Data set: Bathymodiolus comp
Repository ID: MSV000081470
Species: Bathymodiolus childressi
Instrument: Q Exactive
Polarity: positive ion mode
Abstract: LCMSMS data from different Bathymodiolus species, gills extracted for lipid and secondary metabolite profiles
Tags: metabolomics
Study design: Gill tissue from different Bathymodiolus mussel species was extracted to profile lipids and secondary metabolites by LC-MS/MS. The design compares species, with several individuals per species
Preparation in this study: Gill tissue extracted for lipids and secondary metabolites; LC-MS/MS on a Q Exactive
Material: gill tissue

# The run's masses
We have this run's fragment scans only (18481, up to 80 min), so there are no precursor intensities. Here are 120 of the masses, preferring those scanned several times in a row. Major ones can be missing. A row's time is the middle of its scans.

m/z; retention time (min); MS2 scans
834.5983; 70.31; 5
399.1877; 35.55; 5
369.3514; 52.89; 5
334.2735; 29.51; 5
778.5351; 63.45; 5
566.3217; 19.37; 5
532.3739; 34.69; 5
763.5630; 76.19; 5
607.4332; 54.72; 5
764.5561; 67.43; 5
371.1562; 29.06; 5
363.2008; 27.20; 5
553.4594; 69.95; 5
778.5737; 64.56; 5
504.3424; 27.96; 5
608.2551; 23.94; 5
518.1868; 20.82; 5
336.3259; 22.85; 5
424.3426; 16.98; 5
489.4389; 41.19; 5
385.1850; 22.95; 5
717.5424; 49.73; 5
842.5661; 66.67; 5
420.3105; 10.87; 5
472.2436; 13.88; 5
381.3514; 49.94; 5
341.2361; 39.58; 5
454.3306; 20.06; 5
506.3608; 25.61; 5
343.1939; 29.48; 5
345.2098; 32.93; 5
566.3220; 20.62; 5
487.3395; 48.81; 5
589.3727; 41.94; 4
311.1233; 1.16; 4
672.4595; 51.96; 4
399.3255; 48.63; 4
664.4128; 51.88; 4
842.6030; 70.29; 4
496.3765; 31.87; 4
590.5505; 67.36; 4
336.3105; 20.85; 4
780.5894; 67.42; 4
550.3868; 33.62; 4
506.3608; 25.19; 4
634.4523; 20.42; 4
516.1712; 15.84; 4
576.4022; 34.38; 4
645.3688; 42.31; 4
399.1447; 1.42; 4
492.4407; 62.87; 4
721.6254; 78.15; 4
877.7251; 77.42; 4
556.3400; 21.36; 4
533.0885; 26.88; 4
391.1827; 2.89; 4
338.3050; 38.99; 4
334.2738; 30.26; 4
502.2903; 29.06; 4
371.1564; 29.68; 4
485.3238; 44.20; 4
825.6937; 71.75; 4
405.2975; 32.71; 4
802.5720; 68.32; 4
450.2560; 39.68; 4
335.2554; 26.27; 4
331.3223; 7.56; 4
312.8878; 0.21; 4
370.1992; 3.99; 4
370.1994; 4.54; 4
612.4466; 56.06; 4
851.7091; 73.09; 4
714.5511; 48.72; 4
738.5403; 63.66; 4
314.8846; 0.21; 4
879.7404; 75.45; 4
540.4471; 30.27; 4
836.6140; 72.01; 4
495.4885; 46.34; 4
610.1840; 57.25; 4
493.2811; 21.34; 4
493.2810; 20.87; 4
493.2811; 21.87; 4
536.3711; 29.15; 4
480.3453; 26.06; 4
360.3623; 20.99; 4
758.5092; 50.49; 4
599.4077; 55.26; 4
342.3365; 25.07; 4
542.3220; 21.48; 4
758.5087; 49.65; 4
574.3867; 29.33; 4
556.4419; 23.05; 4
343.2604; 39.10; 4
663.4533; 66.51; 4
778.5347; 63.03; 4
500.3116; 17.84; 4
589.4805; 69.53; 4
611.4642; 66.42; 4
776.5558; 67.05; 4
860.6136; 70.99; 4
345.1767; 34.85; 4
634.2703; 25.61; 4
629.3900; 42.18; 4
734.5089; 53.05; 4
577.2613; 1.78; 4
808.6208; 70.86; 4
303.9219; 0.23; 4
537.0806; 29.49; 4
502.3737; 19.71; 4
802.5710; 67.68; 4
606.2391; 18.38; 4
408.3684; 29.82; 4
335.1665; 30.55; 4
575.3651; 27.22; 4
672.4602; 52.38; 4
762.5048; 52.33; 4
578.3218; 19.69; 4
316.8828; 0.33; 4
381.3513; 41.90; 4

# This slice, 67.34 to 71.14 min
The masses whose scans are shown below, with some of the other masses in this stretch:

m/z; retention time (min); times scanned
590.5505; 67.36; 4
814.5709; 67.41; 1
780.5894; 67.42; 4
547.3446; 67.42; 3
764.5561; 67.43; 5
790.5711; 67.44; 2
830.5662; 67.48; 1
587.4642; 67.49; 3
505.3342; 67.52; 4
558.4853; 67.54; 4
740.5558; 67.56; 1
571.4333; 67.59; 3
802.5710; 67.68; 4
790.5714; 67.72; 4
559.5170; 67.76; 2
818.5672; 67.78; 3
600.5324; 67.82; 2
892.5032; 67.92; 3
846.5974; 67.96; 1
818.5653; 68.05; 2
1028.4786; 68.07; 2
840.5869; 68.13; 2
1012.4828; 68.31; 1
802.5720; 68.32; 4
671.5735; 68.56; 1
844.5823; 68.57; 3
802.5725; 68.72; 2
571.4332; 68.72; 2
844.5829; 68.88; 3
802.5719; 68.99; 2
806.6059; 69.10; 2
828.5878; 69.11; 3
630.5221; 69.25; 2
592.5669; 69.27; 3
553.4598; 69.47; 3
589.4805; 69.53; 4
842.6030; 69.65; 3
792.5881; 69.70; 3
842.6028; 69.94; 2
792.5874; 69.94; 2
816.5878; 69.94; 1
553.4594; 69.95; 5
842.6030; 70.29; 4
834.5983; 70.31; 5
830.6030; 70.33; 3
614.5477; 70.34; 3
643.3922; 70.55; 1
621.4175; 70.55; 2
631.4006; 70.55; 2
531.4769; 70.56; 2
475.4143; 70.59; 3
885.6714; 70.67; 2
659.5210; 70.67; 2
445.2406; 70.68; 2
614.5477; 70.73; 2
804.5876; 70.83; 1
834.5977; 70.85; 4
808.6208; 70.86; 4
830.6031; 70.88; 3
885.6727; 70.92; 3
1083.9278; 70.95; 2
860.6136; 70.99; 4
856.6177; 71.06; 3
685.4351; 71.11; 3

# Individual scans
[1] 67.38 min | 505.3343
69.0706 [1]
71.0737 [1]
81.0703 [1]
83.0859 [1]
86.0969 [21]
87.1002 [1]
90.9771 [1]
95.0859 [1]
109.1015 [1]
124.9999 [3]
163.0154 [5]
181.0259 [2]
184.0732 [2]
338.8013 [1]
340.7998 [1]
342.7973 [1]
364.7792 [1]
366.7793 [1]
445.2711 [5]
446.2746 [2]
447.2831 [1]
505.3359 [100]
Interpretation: By mass alone: 95.0859 C7H11+, 86.0969 C5H12N+.

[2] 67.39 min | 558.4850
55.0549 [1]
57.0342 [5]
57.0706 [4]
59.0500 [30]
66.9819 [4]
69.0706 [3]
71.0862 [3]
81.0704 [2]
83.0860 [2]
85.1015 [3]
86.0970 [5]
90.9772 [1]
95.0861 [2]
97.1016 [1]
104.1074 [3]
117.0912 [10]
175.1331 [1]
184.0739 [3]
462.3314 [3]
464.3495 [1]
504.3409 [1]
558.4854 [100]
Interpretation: By mass alone: 117.0912 C6H13O2+, 104.1074 C5H14NO+, 95.0861 C7H11+, 86.0970 C5H12N+, 85.1015 C6H13+, 83.0860 C6H11+, 81.0704 C6H9+, 71.0862 C5H11+, 69.0706 C5H9+, 57.0706 C4H9+, 57.0342 C3H5O+.

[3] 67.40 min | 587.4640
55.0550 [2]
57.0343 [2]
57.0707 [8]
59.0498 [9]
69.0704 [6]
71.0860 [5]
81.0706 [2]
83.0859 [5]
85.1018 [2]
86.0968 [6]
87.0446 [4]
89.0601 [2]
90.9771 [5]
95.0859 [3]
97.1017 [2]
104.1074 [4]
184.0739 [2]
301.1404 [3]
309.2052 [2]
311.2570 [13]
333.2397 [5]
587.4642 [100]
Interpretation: By mass alone: 104.1074 C5H14NO+, 97.1017 C7H13+, 95.0859 C7H11+, 89.0601 C4H9O2+, 87.0446 C4H7O2+, 86.0968 C5H12N+, 85.1018 C6H13+, 83.0859 C6H11+, 81.0706 C6H9+, 71.0860 C5H11+, 69.0704 C5H9+, 59.0498 C3H7O+, 55.0550 C4H7+.

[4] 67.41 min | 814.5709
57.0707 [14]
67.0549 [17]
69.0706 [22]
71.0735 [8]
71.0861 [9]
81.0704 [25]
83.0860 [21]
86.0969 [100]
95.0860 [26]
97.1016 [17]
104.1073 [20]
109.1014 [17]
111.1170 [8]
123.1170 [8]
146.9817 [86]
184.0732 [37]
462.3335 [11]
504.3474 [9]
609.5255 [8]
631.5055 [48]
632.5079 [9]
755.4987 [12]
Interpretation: Best ion formula, uncertain: C46H82NNaO7P+. This ion alone may not settle the call.
Assigned peaks: 57.0707 C4H9+; 67.0549 C5H7+; 69.0706 C5H9+; 71.0861 C5H11+; 81.0704 C6H9+; 83.0860 C6H11+; 86.0969 C5H12N+; 95.0860 C7H11+; 97.1016 C7H13+; 104.1073 C5H14NO+; 109.1014 C8H13+; 111.1170 C8H15+; 123.1170 C9H15+; 146.9817 C2H5NaO4P+; 462.3335 C22H50NNaO5P+; 631.5055 C34H73NaO6P+; 755.4987 C43H73NaO7P+

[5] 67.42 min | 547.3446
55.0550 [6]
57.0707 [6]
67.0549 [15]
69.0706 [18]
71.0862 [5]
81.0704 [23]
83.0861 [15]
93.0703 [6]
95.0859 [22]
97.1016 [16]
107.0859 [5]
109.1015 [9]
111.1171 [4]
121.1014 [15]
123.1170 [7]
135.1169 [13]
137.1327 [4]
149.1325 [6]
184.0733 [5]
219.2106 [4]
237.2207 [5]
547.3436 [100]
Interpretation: By mass alone: 149.1325 C11H17+, 137.1327 C10H17+, 135.1169 C10H15+, 123.1170 C9H15+, 121.1014 C9H13+, 111.1171 C8H15+, 109.1015 C8H13+, 107.0859 C8H11+, 97.1016 C7H13+, 95.0859 C7H11+, 93.0703 C7H9+, 83.0861 C6H11+, 81.0704 C6H9+, 71.0862 C5H11+, 69.0706 C5H9+, 67.0549 C5H7+.

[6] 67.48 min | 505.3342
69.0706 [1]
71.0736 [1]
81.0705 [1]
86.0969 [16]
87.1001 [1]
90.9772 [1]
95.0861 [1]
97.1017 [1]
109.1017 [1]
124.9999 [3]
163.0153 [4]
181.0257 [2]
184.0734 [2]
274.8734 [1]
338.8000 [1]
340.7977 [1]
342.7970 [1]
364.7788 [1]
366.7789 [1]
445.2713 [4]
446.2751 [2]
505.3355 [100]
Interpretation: By mass alone: 95.0861 C7H11+, 86.0969 C5H12N+, 81.0705 C6H9+, 69.0706 C5H9+.

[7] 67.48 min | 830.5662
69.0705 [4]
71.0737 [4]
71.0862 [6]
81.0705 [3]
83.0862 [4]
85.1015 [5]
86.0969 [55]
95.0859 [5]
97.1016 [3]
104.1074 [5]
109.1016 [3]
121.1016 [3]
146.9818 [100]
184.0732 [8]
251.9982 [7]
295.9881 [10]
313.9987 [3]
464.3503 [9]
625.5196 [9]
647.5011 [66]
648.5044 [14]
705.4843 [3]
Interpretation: Ion C46H82NNaO8P+, likely [M+Na]+ of C46H82NO8P; structure open.
Assigned peaks: 71.0862 C5H11+; 85.1015 C6H13+; 86.0969 C5H12N+; 95.0859 C7H11+; 104.1074 C5H14NO+; 146.9818 C2H5NaO4P+

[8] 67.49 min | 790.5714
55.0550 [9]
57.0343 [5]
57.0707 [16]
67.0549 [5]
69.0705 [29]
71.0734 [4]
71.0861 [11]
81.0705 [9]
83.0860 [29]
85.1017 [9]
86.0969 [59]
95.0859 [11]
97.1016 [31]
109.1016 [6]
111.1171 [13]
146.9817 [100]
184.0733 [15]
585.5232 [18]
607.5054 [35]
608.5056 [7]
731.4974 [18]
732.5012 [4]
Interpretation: Tentatively the lipid PC O-36:4 (C44H82NO7P, [M+Na]+).
Assigned peaks: 55.0550 C4H7+; 57.0343 C3H5O+; 57.0707 C4H9+; 67.0549 C5H7+; 69.0705 C5H9+; 71.0861 C5H11+; 81.0705 C6H9+; 83.0860 C6H11+; 85.1017 C6H13+; 86.0969 C5H12N+; 95.0859 C7H11+; 97.1016 C7H13+; 109.1016 C8H13+; 111.1171 C8H15+; 146.9817 C2H5NaO4P+; 585.5232 C37H70NaO3+

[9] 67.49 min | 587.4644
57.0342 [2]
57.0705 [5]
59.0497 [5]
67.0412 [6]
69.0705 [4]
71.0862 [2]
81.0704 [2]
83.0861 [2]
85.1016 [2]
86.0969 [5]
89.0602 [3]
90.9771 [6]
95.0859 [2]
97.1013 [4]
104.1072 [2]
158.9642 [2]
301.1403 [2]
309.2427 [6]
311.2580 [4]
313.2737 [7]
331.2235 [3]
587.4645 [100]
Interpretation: By mass alone: 104.1072 C5H14NO+, 97.1013 C7H13+, 95.0859 C7H11+, 89.0602 C4H9O2+, 86.0969 C5H12N+, 85.1016 C6H13+, 83.0861 C6H11+, 81.0704 C6H9+, 71.0862 C5H11+, 69.0705 C5H9+, 59.0497 C3H7O+, 57.0705 C4H9+, 57.0342 C3H5O+.

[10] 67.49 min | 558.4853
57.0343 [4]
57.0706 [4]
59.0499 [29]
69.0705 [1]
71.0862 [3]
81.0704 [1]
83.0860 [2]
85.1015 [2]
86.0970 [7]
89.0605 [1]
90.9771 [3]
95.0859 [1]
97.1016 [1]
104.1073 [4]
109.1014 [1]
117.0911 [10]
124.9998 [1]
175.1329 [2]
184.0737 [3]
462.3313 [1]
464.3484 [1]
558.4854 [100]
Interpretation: By mass alone: 117.0911 C6H13O2+, 104.1073 C5H14NO+, 86.0970 C5H12N+, 85.1015 C6H13+, 83.0860 C6H11+, 71.0862 C5H11+, 59.0499 C3H7O+, 57.0706 C4H9+.

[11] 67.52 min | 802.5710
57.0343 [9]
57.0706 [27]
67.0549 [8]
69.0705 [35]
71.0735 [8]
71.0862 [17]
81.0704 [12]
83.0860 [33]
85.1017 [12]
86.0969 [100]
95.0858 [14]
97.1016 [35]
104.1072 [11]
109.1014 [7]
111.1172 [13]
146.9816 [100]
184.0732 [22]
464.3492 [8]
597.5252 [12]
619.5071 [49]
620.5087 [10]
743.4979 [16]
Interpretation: Best ion formula, uncertain: C45H82NNaO7P+.
Assigned peaks: 57.0343 C3H5O+; 57.0706 C4H9+; 67.0549 C5H7+; 69.0705 C5H9+; 71.0862 C5H11+; 81.0704 C6H9+; 83.0860 C6H11+; 85.1017 C6H13+; 86.0969 C5H12N+; 95.0858 C7H11+; 97.1016 C7H13+; 104.1072 C5H14NO+; 109.1014 C8H13+; 111.1172 C8H15+; 146.9816 C2H5NaO4P+

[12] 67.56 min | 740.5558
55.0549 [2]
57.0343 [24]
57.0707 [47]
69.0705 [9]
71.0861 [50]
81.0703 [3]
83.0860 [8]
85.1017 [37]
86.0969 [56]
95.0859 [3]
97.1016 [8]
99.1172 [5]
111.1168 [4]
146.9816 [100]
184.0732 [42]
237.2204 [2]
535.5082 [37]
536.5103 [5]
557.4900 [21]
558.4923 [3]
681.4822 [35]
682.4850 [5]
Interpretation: Likely the lipid PC O-32:1 (C40H80NO7P, [M+Na]+).
Assigned peaks: 57.0343 C3H5O+; 57.0707 C4H9+; 69.0705 C5H9+; 71.0861 C5H11+; 83.0860 C6H11+; 85.1017 C6H13+; 86.0969 C5H12N+; 97.1016 C7H13+; 99.1172 C7H15+; 146.9816 C2H5NaO4P+; 535.5082 C33H68NaO3+

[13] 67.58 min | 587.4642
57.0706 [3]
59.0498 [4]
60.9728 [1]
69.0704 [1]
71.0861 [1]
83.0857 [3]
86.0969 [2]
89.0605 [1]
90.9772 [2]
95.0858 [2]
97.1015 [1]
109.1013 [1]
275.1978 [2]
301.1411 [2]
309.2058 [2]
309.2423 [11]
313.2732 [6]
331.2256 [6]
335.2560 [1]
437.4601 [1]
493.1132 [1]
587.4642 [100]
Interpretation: By mass alone: 109.1013 C8H13+, 97.1015 C7H13+, 95.0858 C7H11+, 89.0605 C4H9O2+, 86.0969 C5H12N+, 83.0857 C6H11+, 71.0861 C5H11+, 69.0704 C5H9+, 59.0498 C3H7O+, 57.0706 C4H9+.

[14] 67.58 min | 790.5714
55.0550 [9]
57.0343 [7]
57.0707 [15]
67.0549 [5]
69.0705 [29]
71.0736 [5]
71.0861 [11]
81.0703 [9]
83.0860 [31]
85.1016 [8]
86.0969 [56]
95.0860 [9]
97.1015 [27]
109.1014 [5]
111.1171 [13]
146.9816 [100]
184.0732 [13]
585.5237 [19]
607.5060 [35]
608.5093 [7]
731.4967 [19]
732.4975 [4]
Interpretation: Tentatively the lipid PC O-36:4 (C44H82NO7P, [M+Na]+).
Assigned peaks: 55.0550 C4H7+; 57.0343 C3H5O+; 57.0707 C4H9+; 67.0549 C5H7+; 69.0705 C5H9+; 71.0861 C5H11+; 81.0703 C6H9+; 83.0860 C6H11+; 85.1016 C6H13+; 86.0969 C5H12N+; 95.0860 C7H11+; 97.1015 C7H13+; 109.1014 C8H13+; 111.1171 C8H15+; 146.9816 C2H5NaO4P+; 585.5237 C37H70NaO3+

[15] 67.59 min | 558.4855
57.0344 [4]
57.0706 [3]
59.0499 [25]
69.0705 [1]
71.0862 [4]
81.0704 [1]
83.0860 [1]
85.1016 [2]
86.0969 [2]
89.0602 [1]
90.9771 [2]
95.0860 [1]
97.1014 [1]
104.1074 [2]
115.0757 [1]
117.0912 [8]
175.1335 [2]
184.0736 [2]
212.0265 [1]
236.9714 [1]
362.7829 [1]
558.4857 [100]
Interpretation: By mass alone: 117.0912 C6H13O2+, 104.1074 C5H14NO+, 86.0969 C5H12N+, 85.1016 C6H13+, 71.0862 C5H11+, 57.0706 C4H9+.

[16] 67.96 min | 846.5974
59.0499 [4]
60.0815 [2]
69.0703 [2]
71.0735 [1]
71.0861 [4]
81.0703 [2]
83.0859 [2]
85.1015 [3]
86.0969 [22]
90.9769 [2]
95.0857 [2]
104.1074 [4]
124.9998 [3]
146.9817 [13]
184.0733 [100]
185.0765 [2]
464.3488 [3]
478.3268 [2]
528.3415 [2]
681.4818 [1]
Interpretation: Ion C49H85NO8P+, likely [M+H]+ of C49H84NO8P; structure open.
Assigned peaks: 59.0499 C3H7O+; 86.0969 C5H12N+; 104.1074 C5H14NO+; 184.0733 C5H15NO4P+

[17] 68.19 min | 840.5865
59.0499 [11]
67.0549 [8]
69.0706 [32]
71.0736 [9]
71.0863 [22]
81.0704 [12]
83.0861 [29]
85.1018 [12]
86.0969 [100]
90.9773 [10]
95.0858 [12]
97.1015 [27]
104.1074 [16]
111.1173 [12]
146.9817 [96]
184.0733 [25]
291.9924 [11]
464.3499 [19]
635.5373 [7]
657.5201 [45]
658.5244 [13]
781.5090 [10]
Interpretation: Likely the lipid PC O-40:7 (C48H84NO7P, [M+Na]+).
Assigned peaks: 59.0499 C3H7O+; 67.0549 C5H7+; 69.0706 C5H9+; 71.0863 C5H11+; 81.0704 C6H9+; 83.0861 C6H11+; 85.1018 C6H13+; 86.0969 C5H12N+; 95.0858 C7H11+; 97.1015 C7H13+; 104.1074 C5H14NO+; 111.1173 C8H15+; 146.9817 C2H5NaO4P+

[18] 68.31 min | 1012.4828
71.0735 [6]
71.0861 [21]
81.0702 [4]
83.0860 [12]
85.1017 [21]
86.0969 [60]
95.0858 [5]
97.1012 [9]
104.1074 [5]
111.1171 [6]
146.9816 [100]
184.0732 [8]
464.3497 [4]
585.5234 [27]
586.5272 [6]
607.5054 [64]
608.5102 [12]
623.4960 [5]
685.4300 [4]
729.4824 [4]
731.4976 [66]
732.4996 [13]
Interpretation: By mass alone: 111.1171 C8H15+, 97.1012 C7H13+, 86.0969 C5H12N+, 85.1017 C6H13+, 83.0860 C6H11+, 71.0861 C5H11+.

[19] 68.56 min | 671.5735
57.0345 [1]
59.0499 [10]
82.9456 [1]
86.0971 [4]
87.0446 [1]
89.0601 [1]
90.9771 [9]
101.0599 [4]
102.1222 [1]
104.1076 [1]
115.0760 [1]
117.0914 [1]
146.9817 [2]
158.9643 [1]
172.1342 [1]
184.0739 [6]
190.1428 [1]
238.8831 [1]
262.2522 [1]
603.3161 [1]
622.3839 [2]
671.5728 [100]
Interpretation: By mass alone: 172.1342 C9H18NO2+, 117.0914 C6H13O2+, 115.0760 C6H11O2+, 104.1076 C5H14NO+, 101.0599 C5H9O2+, 89.0601 C4H9O2+, 87.0446 C4H7O2+, 86.0971 C5H12N+, 59.0499 C3H7O+.

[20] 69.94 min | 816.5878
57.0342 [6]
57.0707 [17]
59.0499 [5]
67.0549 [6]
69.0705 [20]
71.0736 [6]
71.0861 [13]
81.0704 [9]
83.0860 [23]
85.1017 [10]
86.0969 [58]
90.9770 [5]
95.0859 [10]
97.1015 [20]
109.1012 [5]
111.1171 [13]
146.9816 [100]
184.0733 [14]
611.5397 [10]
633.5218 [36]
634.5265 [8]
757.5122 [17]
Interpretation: Best ion formula, uncertain: C46H84NNaO7P+. This ion alone may not settle the call.
Assigned peaks: 57.0342 C3H5O+; 57.0707 C4H9+; 59.0499 C3H7O+; 67.0549 C5H7+; 69.0705 C5H9+; 71.0861 C5H11+; 81.0704 C6H9+; 83.0860 C6H11+; 85.1017 C6H13+; 86.0969 C5H12N+; 95.0859 C7H11+; 97.1015 C7H13+; 109.1012 C8H13+; 111.1171 C8H15+; 146.9816 C2H5NaO4P+; 611.5397 C39H72NaO3+

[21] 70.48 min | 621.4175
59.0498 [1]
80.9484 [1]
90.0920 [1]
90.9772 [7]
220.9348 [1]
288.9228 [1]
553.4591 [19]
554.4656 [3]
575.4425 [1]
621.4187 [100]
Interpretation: By mass alone: 90.0920 C4H12NO+, 59.0498 C3H7O+.

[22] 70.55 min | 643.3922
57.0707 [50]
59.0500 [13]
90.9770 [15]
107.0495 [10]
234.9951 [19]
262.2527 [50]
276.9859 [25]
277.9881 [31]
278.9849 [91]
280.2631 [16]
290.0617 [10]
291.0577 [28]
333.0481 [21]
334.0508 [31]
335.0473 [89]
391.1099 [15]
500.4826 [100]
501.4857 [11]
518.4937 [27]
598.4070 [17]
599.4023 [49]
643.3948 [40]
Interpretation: By mass alone: 107.0495 C7H7O+.

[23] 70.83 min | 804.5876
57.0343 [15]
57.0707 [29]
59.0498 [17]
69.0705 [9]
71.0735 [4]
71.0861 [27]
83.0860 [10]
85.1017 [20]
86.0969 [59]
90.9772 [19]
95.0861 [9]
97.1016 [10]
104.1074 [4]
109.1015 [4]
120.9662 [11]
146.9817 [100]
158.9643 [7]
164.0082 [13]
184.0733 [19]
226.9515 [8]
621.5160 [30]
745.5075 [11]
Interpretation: Best ion formula, uncertain: C45H84NNaO7P+. This ion alone may not settle the call.
Assigned peaks: 57.0343 C3H5O+; 57.0707 C4H9+; 59.0498 C3H7O+; 69.0705 C5H9+; 71.0861 C5H11+; 83.0860 C6H11+; 85.1017 C6H13+; 86.0969 C5H12N+; 95.0861 C7H11+; 97.1016 C7H13+; 104.1074 C5H14NO+; 109.1015 C8H13+; 146.9817 C2H5NaO4P+; 164.0082 C2H8NNaO4P+

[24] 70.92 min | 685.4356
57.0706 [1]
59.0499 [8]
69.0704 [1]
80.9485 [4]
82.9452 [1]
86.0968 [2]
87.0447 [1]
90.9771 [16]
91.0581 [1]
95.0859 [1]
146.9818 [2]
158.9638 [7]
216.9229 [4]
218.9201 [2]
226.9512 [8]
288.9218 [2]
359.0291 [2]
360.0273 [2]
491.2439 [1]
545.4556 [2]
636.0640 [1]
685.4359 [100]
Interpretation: By mass alone: 95.0859 C7H11+, 87.0447 C4H7O2+, 86.0968 C5H12N+, 69.0704 C5H9+, 59.0499 C3H7O+, 57.0706 C4H9+.

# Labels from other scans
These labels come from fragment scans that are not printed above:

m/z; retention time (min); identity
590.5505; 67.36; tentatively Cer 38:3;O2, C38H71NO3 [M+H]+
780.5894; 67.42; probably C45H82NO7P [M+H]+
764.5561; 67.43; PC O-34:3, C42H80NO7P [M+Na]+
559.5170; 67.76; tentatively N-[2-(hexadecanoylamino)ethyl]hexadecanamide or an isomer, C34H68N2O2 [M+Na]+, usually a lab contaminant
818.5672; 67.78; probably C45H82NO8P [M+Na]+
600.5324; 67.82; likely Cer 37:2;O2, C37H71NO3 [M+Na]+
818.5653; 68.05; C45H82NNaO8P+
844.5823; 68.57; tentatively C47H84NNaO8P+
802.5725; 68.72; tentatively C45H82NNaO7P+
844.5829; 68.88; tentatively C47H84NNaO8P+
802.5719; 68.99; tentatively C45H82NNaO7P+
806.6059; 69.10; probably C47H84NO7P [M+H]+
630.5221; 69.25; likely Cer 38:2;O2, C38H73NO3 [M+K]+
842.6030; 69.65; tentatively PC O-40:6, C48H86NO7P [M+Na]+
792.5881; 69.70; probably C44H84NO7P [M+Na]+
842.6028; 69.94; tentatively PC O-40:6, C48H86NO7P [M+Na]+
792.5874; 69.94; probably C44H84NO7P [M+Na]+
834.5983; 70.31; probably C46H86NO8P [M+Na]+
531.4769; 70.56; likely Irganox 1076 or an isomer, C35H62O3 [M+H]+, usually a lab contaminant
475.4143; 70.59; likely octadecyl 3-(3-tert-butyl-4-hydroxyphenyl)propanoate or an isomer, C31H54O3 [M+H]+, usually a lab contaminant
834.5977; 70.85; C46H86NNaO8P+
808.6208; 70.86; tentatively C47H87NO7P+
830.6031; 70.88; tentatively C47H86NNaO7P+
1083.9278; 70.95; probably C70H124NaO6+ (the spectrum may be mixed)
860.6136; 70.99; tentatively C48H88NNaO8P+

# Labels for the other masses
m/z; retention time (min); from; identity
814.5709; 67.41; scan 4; tentatively C46H82NNaO7P+
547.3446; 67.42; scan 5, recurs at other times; unknown (perhaps background, or a peak's tail)
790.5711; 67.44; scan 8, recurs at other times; tentatively PC O-36:4, C44H82NO7P [M+Na]+ (perhaps background, or a peak's tail)
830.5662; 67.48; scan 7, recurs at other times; probably C46H82NO8P [M+Na]+ (perhaps background, or a peak's tail)
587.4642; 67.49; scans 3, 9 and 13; unknown
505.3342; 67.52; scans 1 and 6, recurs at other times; unknown (perhaps background, or a peak's tail)
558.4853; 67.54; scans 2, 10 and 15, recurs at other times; unknown (perhaps background, or a peak's tail)
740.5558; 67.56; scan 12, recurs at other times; likely PC O-32:1, C40H80NO7P [M+Na]+ (perhaps background, or a peak's tail)
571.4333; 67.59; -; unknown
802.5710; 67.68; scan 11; tentatively C45H82NNaO7P+
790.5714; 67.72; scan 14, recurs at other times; tentatively PC O-36:4, C44H82NO7P [M+Na]+ (perhaps background, or a peak's tail)
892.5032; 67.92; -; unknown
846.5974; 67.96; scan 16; probably C49H84NO8P [M+H]+
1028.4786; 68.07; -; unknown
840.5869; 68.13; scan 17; likely PC O-40:7, C48H84NO7P [M+Na]+
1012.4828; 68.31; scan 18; unknown
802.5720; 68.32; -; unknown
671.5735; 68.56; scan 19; unknown
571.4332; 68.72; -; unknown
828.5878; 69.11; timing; probably [M+Na]+ of the molecule that gives 806.6059 (C47H84NO7P)
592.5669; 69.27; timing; probably [M+H]+ of the molecule that gives 630.5221 (likely Cer 38:2;O2)
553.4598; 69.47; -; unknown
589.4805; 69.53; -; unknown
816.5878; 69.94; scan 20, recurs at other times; tentatively C46H84NNaO7P+ (perhaps background, or a peak's tail)
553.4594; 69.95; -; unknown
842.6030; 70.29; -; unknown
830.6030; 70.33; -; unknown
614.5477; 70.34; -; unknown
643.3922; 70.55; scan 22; unknown
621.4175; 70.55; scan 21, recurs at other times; unknown (perhaps background, or a peak's tail)
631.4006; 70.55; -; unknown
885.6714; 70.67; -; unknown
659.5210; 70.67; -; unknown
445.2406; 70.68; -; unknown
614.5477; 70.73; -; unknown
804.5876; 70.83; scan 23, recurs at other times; tentatively C45H84NNaO7P+ (perhaps background, or a peak's tail)
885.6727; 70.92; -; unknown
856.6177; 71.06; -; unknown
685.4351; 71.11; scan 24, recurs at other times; unknown (perhaps background, or a peak's tail)

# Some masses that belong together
- At 69.10 min, 2 masses probably come from one molecule, C47H84NO7P: 806.6059 [M+H]+ and 828.5878 [M+Na]+.
- At 69.25 min, 2 masses probably come from one molecule, likely Cer 38:2;O2 (C38H73NO3): 630.5221 [M+K]+ and 592.5669 [M+H]+.